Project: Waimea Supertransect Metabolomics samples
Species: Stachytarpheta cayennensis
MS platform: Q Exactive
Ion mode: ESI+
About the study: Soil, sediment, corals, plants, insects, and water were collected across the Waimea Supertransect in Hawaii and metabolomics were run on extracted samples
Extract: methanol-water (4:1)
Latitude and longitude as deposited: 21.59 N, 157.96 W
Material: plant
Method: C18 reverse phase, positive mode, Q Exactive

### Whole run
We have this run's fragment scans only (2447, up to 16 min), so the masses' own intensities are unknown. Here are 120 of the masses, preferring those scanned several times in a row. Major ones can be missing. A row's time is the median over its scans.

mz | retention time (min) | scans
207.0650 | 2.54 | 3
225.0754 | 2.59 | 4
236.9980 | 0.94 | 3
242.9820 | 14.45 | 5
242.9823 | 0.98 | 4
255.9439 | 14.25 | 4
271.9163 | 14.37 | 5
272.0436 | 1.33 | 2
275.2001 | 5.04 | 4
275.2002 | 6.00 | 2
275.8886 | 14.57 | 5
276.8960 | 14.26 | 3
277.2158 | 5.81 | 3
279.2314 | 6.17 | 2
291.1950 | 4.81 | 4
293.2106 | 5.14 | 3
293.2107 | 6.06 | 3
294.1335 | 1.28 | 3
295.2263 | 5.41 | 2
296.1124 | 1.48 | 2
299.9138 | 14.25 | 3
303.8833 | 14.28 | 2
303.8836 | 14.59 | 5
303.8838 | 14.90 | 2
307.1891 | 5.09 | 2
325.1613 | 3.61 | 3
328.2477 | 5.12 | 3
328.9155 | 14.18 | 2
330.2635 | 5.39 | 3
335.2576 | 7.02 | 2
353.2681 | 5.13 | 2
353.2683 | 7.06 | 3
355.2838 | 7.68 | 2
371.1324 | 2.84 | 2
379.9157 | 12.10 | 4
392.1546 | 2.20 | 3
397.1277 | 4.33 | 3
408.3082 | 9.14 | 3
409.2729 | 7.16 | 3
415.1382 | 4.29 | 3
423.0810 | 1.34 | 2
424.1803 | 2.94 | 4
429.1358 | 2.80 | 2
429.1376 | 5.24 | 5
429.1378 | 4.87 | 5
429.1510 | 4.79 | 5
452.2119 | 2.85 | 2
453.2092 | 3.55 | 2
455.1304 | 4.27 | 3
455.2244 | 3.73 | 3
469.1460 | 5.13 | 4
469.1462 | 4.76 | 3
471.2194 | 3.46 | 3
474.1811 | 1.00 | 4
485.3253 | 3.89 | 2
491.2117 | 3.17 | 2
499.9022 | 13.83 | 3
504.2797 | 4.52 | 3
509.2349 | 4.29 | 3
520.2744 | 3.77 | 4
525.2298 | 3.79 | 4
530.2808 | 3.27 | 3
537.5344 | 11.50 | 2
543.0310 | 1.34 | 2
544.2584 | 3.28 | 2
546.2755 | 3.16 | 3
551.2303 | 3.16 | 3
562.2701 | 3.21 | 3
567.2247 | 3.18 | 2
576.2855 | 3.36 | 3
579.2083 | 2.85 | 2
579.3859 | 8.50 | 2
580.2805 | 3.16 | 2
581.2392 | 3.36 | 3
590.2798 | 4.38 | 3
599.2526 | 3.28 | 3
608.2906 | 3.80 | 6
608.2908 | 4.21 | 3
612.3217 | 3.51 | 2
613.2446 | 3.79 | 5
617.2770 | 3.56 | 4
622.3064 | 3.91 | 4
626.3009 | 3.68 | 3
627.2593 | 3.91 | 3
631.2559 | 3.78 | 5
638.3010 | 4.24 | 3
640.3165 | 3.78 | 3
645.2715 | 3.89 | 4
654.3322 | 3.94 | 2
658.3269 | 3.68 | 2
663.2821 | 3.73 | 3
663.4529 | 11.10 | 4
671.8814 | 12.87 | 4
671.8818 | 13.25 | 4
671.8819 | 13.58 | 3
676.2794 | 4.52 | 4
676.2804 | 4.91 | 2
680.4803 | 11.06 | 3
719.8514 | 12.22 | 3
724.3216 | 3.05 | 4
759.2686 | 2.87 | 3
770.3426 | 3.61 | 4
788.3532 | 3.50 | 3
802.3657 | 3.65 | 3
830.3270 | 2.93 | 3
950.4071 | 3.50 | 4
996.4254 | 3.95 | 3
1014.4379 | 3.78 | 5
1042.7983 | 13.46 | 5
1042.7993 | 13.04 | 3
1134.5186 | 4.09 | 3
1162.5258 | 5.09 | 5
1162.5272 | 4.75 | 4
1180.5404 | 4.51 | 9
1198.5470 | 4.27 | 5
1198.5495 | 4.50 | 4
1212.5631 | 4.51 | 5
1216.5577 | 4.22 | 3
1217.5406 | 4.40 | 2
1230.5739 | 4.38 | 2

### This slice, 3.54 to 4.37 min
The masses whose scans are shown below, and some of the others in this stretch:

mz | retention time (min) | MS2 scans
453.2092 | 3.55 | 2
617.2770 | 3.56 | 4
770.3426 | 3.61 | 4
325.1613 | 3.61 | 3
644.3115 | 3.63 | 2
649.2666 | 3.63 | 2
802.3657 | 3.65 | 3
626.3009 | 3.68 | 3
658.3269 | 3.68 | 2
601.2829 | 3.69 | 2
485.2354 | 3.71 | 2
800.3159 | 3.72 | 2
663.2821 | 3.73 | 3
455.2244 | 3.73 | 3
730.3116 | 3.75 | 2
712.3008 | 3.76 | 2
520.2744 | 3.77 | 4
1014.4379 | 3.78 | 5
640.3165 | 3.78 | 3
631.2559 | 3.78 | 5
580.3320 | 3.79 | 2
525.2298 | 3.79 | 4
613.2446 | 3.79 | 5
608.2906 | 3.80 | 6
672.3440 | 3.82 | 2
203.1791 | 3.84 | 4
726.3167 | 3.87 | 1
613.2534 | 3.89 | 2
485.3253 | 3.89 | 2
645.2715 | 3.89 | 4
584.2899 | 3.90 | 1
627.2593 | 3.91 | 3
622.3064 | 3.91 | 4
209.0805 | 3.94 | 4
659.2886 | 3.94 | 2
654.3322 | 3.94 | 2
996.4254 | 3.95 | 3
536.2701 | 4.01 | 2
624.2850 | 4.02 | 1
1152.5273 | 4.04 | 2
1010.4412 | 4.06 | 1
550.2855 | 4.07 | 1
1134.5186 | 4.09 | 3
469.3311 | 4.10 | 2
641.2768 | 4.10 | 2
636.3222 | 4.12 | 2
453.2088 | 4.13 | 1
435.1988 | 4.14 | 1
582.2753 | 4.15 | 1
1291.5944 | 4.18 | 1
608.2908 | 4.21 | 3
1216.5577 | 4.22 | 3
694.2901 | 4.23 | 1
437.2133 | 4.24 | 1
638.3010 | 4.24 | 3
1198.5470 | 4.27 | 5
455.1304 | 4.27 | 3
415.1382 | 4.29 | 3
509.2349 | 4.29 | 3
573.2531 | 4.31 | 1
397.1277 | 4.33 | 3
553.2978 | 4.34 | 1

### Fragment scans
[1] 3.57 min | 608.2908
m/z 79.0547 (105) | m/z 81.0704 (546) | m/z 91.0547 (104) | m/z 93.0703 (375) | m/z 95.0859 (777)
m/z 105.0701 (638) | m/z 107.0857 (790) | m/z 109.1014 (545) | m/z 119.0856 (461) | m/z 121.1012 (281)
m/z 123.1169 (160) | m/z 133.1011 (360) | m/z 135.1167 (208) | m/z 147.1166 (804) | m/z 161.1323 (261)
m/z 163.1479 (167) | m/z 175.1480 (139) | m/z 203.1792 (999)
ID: Likely formula C27H42O14 ([M+NH4]+, ion C27H46NO14+). (p = 0.98).
Peak assignments: 203.1792 C15H23+; 175.1480 C13H19+; 163.1479 C12H19+; 161.1323 C12H17+; 147.1166 C11H15+; 135.1167 C10H15+; 133.1011 C10H13+; 123.1169 C9H15+; 121.1012 C9H13+; 119.0856 C9H11+; 109.1014 C8H13+; 107.0857 C8H11+; 105.0701 C8H9+; 95.0859 C7H11+; 93.0703 C7H9+; 91.0547 C7H7+; 81.0704 C6H9+; 79.0547 C6H7+

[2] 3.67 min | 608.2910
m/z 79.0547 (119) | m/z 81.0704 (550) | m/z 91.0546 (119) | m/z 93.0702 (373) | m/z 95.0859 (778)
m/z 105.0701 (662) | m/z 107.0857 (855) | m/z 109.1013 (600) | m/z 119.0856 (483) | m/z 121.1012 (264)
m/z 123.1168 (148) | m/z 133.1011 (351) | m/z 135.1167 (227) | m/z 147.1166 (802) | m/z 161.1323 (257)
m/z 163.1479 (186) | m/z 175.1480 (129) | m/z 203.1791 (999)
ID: Likely formula C27H42O14 ([M+NH4]+, ion C27H46NO14+). (p = 0.98).
Peak assignments: 203.1791 C15H23+; 175.1480 C13H19+; 163.1479 C12H19+; 161.1323 C12H17+; 147.1166 C11H15+; 135.1167 C10H15+; 133.1011 C10H13+; 123.1168 C9H15+; 121.1012 C9H13+; 119.0856 C9H11+; 109.1013 C8H13+; 107.0857 C8H11+; 105.0701 C8H9+; 95.0859 C7H11+; 93.0702 C7H9+; 91.0546 C7H7+; 81.0704 C6H9+; 79.0547 C6H7+

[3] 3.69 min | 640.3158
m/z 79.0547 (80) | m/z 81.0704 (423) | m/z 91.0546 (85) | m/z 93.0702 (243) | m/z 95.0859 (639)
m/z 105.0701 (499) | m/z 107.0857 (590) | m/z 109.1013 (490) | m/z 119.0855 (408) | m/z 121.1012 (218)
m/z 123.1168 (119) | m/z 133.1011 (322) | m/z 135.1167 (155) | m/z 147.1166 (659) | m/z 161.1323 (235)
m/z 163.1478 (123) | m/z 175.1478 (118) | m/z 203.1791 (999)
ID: Likely formula C28H46O15 ([M+NH4]+, ion C28H50NO15+). Another ion of the same compound would help confirm this. (p = 0.72).
Peak assignments: 203.1791 C15H23+; 175.1478 C13H19+; 163.1478 C12H19+; 161.1323 C12H17+; 147.1166 C11H15+; 135.1167 C10H15+; 133.1011 C10H13+; 123.1168 C9H15+; 121.1012 C9H13+; 119.0855 C9H11+; 109.1013 C8H13+; 107.0857 C8H11+; 105.0701 C8H9+; 95.0859 C7H11+; 93.0702 C7H9+; 91.0546 C7H7+; 81.0704 C6H9+; 79.0547 C6H7+

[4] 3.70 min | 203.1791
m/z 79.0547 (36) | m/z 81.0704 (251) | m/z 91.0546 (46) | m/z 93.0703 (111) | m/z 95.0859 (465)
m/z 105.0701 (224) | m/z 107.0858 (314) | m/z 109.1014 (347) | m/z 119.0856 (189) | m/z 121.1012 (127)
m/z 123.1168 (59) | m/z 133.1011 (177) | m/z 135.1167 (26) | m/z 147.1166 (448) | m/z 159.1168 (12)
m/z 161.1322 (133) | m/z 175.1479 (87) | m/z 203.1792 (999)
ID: Ion formula C15H23+; adduct and structure open. (p = 1.00).
Peak assignments: 203.1792 precursor; 175.1479 C13H19+; 161.1322 C12H17+; 147.1166 C11H15+; 135.1167 C10H15+; 133.1011 C10H13+; 123.1168 C9H15+; 121.1012 C9H13+; 119.0856 C9H11+; 109.1014 C8H13+; 107.0858 C8H11+; 105.0701 C8H9+; 95.0859 C7H11+; 93.0703 C7H9+; 91.0546 C7H7+; 81.0704 C6H9+; 79.0547 C6H7+

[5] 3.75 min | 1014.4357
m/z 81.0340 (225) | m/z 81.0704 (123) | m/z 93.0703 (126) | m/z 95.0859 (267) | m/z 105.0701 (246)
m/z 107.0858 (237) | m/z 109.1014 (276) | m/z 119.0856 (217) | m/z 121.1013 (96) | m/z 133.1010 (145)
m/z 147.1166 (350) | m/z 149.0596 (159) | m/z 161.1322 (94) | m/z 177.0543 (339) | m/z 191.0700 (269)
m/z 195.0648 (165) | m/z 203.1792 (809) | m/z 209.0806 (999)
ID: Low-mass fragments fit 161.1322 C12H17+, 147.1166 C11H15+, 133.1010 C10H13+, 121.1013 C9H13+, 119.0856 C9H11+, 109.1014 C8H13+, 107.0858 C8H11+, 105.0701 C8H9+, 95.0859 C7H11+, 93.0703 C7H9+, 81.0704 C6H9+, 81.0340 C5H5O+. Formula: undetermined. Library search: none.

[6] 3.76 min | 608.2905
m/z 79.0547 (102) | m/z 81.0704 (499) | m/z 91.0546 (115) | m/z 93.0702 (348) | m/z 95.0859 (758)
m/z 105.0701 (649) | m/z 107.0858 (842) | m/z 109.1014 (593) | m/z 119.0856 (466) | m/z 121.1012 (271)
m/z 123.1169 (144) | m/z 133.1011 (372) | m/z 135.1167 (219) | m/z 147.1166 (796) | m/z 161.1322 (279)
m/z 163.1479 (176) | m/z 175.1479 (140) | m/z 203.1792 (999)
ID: Likely formula C27H42O14 ([M+NH4]+, ion C27H46NO14+). (p = 0.98).
Peak assignments: 203.1792 C15H23+; 175.1479 C13H19+; 163.1479 C12H19+; 161.1322 C12H17+; 147.1166 C11H15+; 135.1167 C10H15+; 133.1011 C10H13+; 123.1169 C9H15+; 121.1012 C9H13+; 119.0856 C9H11+; 109.1014 C8H13+; 107.0858 C8H11+; 105.0701 C8H9+; 95.0859 C7H11+; 93.0702 C7H9+; 91.0546 C7H7+; 81.0704 C6H9+; 79.0547 C6H7+

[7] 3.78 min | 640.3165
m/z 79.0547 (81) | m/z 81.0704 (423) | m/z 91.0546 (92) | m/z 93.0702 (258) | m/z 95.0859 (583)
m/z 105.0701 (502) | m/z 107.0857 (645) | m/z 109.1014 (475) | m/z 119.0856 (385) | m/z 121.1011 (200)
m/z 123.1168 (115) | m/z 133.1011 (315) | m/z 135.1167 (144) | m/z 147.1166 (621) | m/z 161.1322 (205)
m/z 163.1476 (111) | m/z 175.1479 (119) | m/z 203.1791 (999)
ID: Likely formula C28H46O15 ([M+NH4]+, ion C28H50NO15+). Another ion of the same compound would help confirm this. (p = 0.72).
Peak assignments: 203.1791 C15H23+; 175.1479 C13H19+; 163.1476 C12H19+; 161.1322 C12H17+; 147.1166 C11H15+; 135.1167 C10H15+; 133.1011 C10H13+; 123.1168 C9H15+; 121.1011 C9H13+; 119.0856 C9H11+; 109.1014 C8H13+; 107.0857 C8H11+; 105.0701 C8H9+; 95.0859 C7H11+; 93.0702 C7H9+; 91.0546 C7H7+; 81.0704 C6H9+; 79.0547 C6H7+

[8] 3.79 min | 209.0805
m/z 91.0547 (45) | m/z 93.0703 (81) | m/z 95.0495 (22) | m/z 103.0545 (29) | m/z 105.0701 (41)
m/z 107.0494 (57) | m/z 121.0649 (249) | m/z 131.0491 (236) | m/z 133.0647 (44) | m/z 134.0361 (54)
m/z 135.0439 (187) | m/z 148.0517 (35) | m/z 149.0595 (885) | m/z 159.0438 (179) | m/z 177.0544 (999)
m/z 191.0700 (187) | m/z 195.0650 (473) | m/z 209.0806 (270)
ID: Ion formula C11H13O4+; adduct and structure open. (p = 1.00).
Peak assignments: 209.0806 precursor; 195.0650 C10H11O4+; 191.0700 C11H11O3+; 177.0544 C10H9O3+; 159.0438 C10H7O2+; 149.0595 C9H9O2+; 135.0439 C8H7O2+; 133.0647 C9H9O+; 131.0491 C9H7O+; 121.0649 C8H9O+; 107.0494 C7H7O+; 105.0701 C8H9+; 93.0703 C7H9+; 91.0547 C7H7+

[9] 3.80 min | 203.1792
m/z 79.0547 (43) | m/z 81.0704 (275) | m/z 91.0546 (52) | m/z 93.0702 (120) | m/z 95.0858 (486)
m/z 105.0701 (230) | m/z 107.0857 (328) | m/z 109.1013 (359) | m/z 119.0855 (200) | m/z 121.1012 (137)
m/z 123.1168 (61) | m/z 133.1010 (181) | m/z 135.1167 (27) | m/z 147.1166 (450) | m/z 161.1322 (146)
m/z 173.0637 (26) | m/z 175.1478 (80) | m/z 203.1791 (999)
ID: Ion formula C15H23+; adduct and structure open. (p = 1.00).
Peak assignments: 203.1791 precursor; 175.1478 C13H19+; 161.1322 C12H17+; 147.1166 C11H15+; 135.1167 C10H15+; 133.1010 C10H13+; 123.1168 C9H15+; 121.1012 C9H13+; 119.0855 C9H11+; 109.1013 C8H13+; 107.0857 C8H11+; 105.0701 C8H9+; 95.0858 C7H11+; 93.0702 C7H9+; 91.0546 C7H7+; 81.0704 C6H9+; 79.0547 C6H7+

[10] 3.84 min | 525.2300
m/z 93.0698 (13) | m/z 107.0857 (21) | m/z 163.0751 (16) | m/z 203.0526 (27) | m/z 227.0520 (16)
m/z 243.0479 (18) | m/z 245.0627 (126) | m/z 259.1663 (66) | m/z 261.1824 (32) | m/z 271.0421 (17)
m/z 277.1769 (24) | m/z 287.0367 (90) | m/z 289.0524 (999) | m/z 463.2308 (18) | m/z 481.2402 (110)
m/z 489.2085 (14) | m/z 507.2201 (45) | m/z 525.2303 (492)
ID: Likely formula C24H38O11 ([M+Na]+, ion C24H38NaO11+). (p = 0.95).
Peak assignments: 525.2303 precursor; 507.2201 C24H36NaO10+; 481.2402 C23H38NaO9+; 289.0524 C9H14NaO9+; 287.0367 C9H12NaO9+; 259.1663 C15H24NaO2+; 245.0627 C8H14NaO7+

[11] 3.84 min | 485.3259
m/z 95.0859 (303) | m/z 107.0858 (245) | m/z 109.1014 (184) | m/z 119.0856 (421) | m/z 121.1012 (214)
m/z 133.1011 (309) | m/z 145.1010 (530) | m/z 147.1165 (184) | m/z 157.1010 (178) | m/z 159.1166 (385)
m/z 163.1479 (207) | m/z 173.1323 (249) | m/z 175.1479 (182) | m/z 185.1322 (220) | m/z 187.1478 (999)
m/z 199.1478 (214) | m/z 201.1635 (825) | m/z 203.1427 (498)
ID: Likely formula C30H44O5 ([M+H]+, ion C30H45O5+). (p = 0.88). Likely class: Prenol lipids.
Peak assignments: 203.1427 C14H19O+; 201.1635 C15H21+; 199.1478 C15H19+; 187.1478 C14H19+; 185.1322 C14H17+; 175.1479 C13H19+; 173.1323 C13H17+; 163.1479 C12H19+; 159.1166 C12H15+; 157.1010 C12H13+; 147.1165 C11H15+; 145.1010 C11H13+; 133.1011 C10H13+; 121.1012 C9H13+; 119.0856 C9H11+; 109.1014 C8H13+; 107.0858 C8H11+; 95.0859 C7H11+

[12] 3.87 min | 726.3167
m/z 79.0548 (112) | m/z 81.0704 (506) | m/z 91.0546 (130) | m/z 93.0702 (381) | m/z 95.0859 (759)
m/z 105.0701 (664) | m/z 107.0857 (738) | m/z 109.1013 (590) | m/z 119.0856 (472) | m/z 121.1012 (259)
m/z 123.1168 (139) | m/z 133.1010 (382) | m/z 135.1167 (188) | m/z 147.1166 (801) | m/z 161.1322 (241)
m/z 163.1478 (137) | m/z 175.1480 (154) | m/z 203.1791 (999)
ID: Formula C31H48O18 ([M+NH4]+), rings plus double bonds: 8. No structure assigned.
Peak assignments: 203.1791 C15H23+; 175.1480 C13H19+; 163.1478 C12H19+; 161.1322 C12H17+; 147.1166 C11H15+; 135.1167 C10H15+; 133.1010 C10H13+; 123.1168 C9H15+; 121.1012 C9H13+; 119.0856 C9H11+; 109.1013 C8H13+; 107.0857 C8H11+; 105.0701 C8H9+; 95.0859 C7H11+; 93.0702 C7H9+; 91.0546 C7H7+; 81.0704 C6H9+; 79.0548 C6H7+

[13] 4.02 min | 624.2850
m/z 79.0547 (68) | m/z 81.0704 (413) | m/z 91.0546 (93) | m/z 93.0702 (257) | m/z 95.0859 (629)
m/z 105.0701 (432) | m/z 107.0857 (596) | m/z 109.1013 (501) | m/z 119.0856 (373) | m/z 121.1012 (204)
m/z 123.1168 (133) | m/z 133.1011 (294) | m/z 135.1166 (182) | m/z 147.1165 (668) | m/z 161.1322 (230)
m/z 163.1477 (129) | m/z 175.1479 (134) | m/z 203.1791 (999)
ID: Likely formula C27H42O15 ([M+NH4]+, ion C27H46NO15+). (p = 0.78).
Peak assignments: 203.1791 C15H23+; 175.1479 C13H19+; 163.1477 C12H19+; 161.1322 C12H17+; 147.1165 C11H15+; 135.1166 C10H15+; 133.1011 C10H13+; 123.1168 C9H15+; 121.1012 C9H13+; 119.0856 C9H11+; 109.1013 C8H13+; 107.0857 C8H11+; 105.0701 C8H9+; 95.0859 C7H11+; 93.0702 C7H9+; 91.0546 C7H7+; 81.0704 C6H9+; 79.0547 C6H7+

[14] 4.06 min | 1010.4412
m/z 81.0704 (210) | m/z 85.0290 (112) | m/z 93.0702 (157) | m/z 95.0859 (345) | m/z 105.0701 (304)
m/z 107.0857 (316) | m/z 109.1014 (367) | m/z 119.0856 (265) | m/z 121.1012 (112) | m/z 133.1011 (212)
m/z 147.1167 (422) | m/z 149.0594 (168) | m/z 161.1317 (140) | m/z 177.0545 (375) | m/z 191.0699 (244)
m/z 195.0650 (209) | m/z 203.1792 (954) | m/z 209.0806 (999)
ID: Low-mass fragments fit 147.1167 C11H15+, 133.1011 C10H13+, 121.1012 C9H13+, 119.0856 C9H11+, 109.1014 C8H13+, 107.0857 C8H11+, 105.0701 C8H9+, 95.0859 C7H11+, 93.0702 C7H9+, 85.0290 C4H5O2+, 81.0704 C6H9+. Formula: undetermined. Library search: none.

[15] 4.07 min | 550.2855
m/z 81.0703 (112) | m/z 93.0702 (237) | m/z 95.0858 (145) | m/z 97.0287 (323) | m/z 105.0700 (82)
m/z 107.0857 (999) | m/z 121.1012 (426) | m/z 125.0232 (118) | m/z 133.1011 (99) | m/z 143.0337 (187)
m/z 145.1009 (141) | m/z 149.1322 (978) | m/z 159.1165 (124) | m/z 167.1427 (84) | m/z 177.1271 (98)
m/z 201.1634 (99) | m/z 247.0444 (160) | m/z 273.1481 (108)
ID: Likely formula C25H40O12 ([M+NH4]+, ion C25H44NO12+). (p = 0.94).
Peak assignments: 273.1481 C17H21O3+; 247.0444 C9H11O8+; 201.1634 C15H21+; 177.1271 C12H17O+; 167.1427 C11H19O+; 159.1165 C12H15+; 149.1322 C11H17+; 145.1009 C11H13+; 143.0337 C6H7O4+; 133.1011 C10H13+; 125.0232 C6H5O3+; 121.1012 C9H13+; 107.0857 C8H11+; 105.0700 C8H9+; 97.0287 C5H5O2+; 95.0858 C7H11+; 93.0702 C7H9+; 81.0703 C6H9+

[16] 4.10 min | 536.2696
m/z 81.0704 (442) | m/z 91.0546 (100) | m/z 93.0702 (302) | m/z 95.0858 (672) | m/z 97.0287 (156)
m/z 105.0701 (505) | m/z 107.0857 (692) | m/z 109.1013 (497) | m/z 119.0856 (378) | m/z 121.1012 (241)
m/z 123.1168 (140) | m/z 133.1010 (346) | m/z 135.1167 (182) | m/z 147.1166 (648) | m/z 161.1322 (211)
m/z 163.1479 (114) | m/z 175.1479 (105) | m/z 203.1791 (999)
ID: Likely formula C24H38O12 ([M+NH4]+, ion C24H42NO12+). (p = 0.92).
Peak assignments: 203.1791 C15H23+; 175.1479 C13H19+; 163.1479 C12H19+; 161.1322 C12H17+; 147.1166 C11H15+; 135.1167 C10H15+; 133.1010 C10H13+; 123.1168 C9H15+; 121.1012 C9H13+; 119.0856 C9H11+; 109.1013 C8H13+; 107.0857 C8H11+; 105.0701 C8H9+; 97.0287 C5H5O2+; 95.0858 C7H11+; 93.0702 C7H9+; 91.0546 C7H7+; 81.0704 C6H9+

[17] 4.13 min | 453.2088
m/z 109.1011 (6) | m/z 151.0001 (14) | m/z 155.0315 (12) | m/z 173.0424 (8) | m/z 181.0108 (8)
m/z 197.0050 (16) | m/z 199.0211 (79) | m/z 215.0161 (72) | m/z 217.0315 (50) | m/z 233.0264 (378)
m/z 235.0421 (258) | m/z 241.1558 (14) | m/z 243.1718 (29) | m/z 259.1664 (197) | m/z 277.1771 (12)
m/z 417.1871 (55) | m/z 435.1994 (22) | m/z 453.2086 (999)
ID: Likely formula C21H34O9 ([M+Na]+, ion C21H34NaO9+). (p = 0.98).
Peak assignments: 453.2086 precursor; 435.1994 C21H32NaO8+; 259.1664 C15H24NaO2+; 243.1718 C15H24NaO+; 235.0421 C6H12NaO8+; 233.0264 C6H10NaO8+; 217.0315 C6H10NaO7+; 215.0161 C6H8NaO7+; 199.0211 C6H8NaO6+; 197.0050 C6H6NaO6+

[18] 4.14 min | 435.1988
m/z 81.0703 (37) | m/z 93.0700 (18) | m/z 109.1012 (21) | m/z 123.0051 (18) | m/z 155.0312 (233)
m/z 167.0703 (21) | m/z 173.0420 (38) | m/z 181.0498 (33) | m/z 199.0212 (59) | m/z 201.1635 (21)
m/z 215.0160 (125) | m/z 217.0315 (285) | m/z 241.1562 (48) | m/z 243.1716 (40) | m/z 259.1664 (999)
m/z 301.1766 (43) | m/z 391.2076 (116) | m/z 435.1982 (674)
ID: Likely formula C21H32O8 ([M+Na]+, ion C21H32NaO8+). (p = 0.95).
Peak assignments: 435.1982 precursor; 259.1664 C15H24NaO2+; 241.1562 C15H22NaO+; 217.0315 C6H10NaO7+; 215.0160 C6H8NaO7+; 199.0212 C6H8NaO6+; 155.0312 C5H8NaO4+

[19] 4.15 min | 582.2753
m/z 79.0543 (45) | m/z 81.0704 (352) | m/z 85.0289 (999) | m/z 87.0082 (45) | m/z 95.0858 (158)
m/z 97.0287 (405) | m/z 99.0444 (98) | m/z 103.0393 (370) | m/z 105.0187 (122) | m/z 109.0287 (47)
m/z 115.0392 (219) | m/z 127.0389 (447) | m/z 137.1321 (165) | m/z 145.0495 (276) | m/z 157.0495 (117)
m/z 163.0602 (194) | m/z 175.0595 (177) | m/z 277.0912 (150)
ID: Likely formula C25H40O14 ([M+NH4]+, ion C25H44NO14+). (p = 0.97).
Peak assignments: 277.0912 C11H17O8+; 175.0595 C7H11O5+; 163.0602 C6H11O5+; 157.0495 C7H9O4+; 145.0495 C6H9O4+; 137.1321 C10H17+; 127.0389 C6H7O3+; 115.0392 C5H7O3+; 109.0287 C6H5O2+; 105.0187 C3H5O4+; 103.0393 C4H7O3+; 99.0444 C5H7O2+; 97.0287 C5H5O2+; 95.0858 C7H11+; 87.0082 C3H3O3+; 85.0289 C4H5O2+; 81.0704 C6H9+; 79.0543 C6H7+

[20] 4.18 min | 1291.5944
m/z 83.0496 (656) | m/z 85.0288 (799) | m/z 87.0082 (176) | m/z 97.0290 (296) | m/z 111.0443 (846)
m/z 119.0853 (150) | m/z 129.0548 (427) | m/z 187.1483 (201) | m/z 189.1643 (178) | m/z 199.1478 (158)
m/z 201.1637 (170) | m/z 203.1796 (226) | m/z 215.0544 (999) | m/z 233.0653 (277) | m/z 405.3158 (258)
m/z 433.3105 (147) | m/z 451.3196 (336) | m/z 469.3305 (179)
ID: Tentatively CC(=O)OC1C(C)OC(OC(=O)C23CCC(C)(C)CC2C2=CCC4C5(C)CC(O)C(OC6OC(CO)C(O)C(O)C6OC6OC(CO)C(O)C(O)C6O)C(C)(C(=O)O)C5CCC4(C)C2(CO)CC3)C(OC2OC(C)C(OC3OCC(O)C(O)C3O)C(O)C2O)C1O or a related isomer (C61H96O30, [M+H-H2O]+). (p = 0.50).
Peak assignments: 469.3305 C30H45O4+; 451.3196 C30H43O3+; 433.3105 C30H41O2+; 405.3158 C29H41O+; 233.0653 C9H13O7+; 215.0544 C9H11O6+; 203.1796 C15H23+; 201.1637 C15H21+; 199.1478 C15H19+; 189.1643 C14H21+; 187.1483 C14H19+; 129.0548 C6H9O3+; 119.0853 C9H11+; 111.0443 C6H7O2+; 97.0290 C5H5O2+; 87.0082 C3H3O3+; 85.0288 C4H5O2+; 83.0496 C5H7O+

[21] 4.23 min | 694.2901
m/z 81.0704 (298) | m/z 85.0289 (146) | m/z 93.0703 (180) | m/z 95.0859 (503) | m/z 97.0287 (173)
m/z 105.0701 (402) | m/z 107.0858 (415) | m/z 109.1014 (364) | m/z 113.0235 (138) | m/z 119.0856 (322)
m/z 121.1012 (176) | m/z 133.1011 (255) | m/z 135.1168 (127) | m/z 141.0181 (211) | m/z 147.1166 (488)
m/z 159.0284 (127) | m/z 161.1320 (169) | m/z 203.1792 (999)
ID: Best ion formula, uncertain: C30H48NO17+. Another ion of the same compound would help confirm this. (p = 0.71).
Peak assignments: 203.1792 C15H23+; 161.1320 C12H17+; 159.0284 C6H7O5+; 147.1166 C11H15+; 141.0181 C6H5O4+; 135.1168 C10H15+; 133.1011 C10H13+; 121.1012 C9H13+; 119.0856 C9H11+; 113.0235 C5H5O3+; 109.1014 C8H13+; 107.0858 C8H11+; 105.0701 C8H9+; 97.0287 C5H5O2+; 95.0859 C7H11+; 93.0703 C7H9+; 85.0289 C4H5O2+; 81.0704 C6H9+

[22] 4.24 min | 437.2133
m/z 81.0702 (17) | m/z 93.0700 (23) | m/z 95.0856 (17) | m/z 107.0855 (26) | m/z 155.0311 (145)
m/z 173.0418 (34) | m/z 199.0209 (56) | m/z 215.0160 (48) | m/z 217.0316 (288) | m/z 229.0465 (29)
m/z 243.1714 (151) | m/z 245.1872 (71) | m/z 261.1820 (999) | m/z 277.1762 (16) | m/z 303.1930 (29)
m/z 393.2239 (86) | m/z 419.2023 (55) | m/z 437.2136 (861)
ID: Likely formula C21H34O8 ([M+Na]+, ion C21H34NaO8+). (p = 0.99).
Peak assignments: 437.2136 precursor; 393.2239 C20H34NaO6+; 261.1820 C15H26NaO2+; 245.1872 C15H26NaO+; 243.1714 C15H24NaO+; 217.0316 C6H10NaO7+; 215.0160 C6H8NaO7+; 199.0209 C6H8NaO6+; 155.0311 C5H8NaO4+

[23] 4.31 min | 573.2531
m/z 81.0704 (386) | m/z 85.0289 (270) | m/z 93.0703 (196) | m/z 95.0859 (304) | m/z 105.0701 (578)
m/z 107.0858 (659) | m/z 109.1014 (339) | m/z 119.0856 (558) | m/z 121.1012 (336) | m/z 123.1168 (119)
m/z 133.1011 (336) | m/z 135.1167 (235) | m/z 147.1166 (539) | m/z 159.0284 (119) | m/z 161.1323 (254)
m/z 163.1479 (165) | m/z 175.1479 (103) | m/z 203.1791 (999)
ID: Best ion formula, uncertain: C27H41O13+. (p = 0.70).
Peak assignments: 203.1791 C15H23+; 175.1479 C13H19+; 163.1479 C12H19+; 161.1323 C12H17+; 159.0284 C6H7O5+; 147.1166 C11H15+; 135.1167 C10H15+; 133.1011 C10H13+; 123.1168 C9H15+; 121.1012 C9H13+; 119.0856 C9H11+; 109.1014 C8H13+; 107.0858 C8H11+; 105.0701 C8H9+; 95.0859 C7H11+; 93.0703 C7H9+; 85.0289 C4H5O2+; 81.0704 C6H9+

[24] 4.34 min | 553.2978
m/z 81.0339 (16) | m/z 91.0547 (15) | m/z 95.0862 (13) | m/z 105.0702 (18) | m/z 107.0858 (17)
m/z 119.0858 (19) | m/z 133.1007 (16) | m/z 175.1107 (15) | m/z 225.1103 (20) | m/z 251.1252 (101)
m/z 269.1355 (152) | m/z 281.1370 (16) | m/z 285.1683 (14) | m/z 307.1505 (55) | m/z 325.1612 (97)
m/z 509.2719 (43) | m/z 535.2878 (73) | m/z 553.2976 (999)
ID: Likely formula C27H46O10 ([M+Na]+, ion C27H46NaO10+). (p = 0.96).
Peak assignments: 553.2976 precursor; 535.2878 C27H44NaO9+; 509.2719 C25H42NaO9+; 285.1683 C13H26NaO5+; 281.1370 C13H22NaO5+; 269.1355 C12H22NaO5+; 251.1252 C12H20NaO4+; 225.1103 C10H18NaO4+; 133.1007 C10H13+; 119.0858 C9H11+; 107.0858 C8H11+; 105.0702 C8H9+; 95.0862 C7H11+; 91.0547 C7H7+; 81.0339 C5H5O+

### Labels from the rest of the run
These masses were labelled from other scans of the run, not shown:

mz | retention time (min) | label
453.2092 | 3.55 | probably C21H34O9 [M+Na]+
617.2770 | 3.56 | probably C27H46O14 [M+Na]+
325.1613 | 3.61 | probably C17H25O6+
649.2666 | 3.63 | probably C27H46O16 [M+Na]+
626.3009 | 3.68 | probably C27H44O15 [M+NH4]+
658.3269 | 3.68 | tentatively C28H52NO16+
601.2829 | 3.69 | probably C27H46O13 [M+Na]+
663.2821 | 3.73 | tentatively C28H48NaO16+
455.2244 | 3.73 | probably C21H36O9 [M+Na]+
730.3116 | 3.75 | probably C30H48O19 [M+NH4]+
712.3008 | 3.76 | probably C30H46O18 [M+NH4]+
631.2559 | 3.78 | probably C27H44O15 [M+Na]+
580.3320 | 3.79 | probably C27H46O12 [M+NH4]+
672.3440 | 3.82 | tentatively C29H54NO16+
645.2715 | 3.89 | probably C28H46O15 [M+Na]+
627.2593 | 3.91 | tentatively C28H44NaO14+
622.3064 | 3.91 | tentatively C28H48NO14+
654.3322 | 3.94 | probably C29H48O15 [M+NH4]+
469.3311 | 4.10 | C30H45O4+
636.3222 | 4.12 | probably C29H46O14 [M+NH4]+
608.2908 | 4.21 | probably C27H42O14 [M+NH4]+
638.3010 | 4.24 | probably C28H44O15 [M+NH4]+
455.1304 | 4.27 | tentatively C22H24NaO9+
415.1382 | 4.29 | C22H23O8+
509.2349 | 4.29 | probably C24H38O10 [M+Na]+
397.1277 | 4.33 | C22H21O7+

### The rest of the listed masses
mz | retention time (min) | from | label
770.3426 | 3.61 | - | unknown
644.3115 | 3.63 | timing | probably [M+NH4]+ of the molecule that gives 649.2666 (C27H46O16)
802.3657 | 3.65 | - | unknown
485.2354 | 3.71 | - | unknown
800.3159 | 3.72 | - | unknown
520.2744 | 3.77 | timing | probably [M+NH4]+ of the molecule that gives 525.2298 (C24H38O11)
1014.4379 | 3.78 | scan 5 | unknown
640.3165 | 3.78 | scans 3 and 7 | probably C28H46O15 [M+NH4]+
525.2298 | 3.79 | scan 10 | probably C24H38O11 [M+Na]+
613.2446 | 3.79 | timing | probably [M+Na]+ of the molecule that gives 608.2906 (C27H42O14)
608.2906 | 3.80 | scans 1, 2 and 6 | probably C27H42O14 [M+NH4]+
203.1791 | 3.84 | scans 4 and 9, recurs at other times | C15H23+ (perhaps background, or a peak's tail)
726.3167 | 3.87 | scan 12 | probably C31H48O18 [M+NH4]+
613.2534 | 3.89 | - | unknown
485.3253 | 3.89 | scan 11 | probably C30H44O5 [M+H]+
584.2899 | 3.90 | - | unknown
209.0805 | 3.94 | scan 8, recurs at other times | C11H13O4+ (perhaps background, or a peak's tail)
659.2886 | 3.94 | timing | probably [M+Na]+ of the molecule that gives 654.3322 (C29H48O15)
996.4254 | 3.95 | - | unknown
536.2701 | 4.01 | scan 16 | probably C24H38O12 [M+NH4]+
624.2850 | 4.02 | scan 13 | probably C27H42O15 [M+NH4]+
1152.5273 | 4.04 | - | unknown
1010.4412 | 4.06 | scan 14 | unknown
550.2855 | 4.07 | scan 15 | probably C25H40O12 [M+NH4]+
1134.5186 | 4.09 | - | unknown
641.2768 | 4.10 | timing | probably [M+Na]+ of the molecule that gives 636.3222 (C29H46O14)
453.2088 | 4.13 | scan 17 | probably C21H34O9 [M+Na]+
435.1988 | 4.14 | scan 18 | probably C21H32O8 [M+Na]+
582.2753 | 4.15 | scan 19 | probably C25H40O14 [M+NH4]+
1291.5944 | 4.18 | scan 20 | tentatively CC(=O)OC1C(C)OC(OC(=O)C23CCC(C)(C)CC2C2=CCC4C5(C)CC(O)C(OC6OC(CO)C(O)C(O)C6OC6OC(CO)C(O)C(O)C6O)C(C)(C(=O)O)C5CCC4(C)C2(CO)CC3)C(OC2OC(C)C(OC3OCC(O)C(O)C3O)C(O)C2O)C1O or an isomer, C61H96O30 [M+H-H2O]+
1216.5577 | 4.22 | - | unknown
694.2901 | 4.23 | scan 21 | tentatively C30H48NO17+
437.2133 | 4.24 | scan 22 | probably C21H34O8 [M+Na]+
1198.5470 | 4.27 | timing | probably [2M+NH4]+ of the molecule that gives 608.2908 (C27H42O14)
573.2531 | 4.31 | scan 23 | tentatively C27H41O13+
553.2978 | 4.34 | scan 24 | probably C27H46O10 [M+Na]+

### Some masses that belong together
- At 3.63 min, 2 masses probably come from one molecule, C27H46O16: 649.2666 [M+Na]+ and 644.3115 [M+NH4]+.
- At 3.79 min, 2 masses probably come from one molecule, C24H38O11: 525.2298 [M+Na]+ and 520.2744 [M+NH4]+.
- At 3.80 min, 2 masses probably come from one molecule, C27H42O14: 608.2906 [M+NH4]+ and 613.2446 [M+Na]+.
- At 3.94 min, 2 masses probably come from one molecule, C29H48O15: 654.3322 [M+NH4]+ and 659.2886 [M+Na]+.
- At 4.12 min, 2 masses probably come from one molecule, C29H46O14: 636.3222 [M+NH4]+ and 641.2768 [M+Na]+.
- At 4.21 min, 2 masses probably come from one molecule, C27H42O14: 608.2908 [M+NH4]+ and 1198.5470 [2M+NH4]+.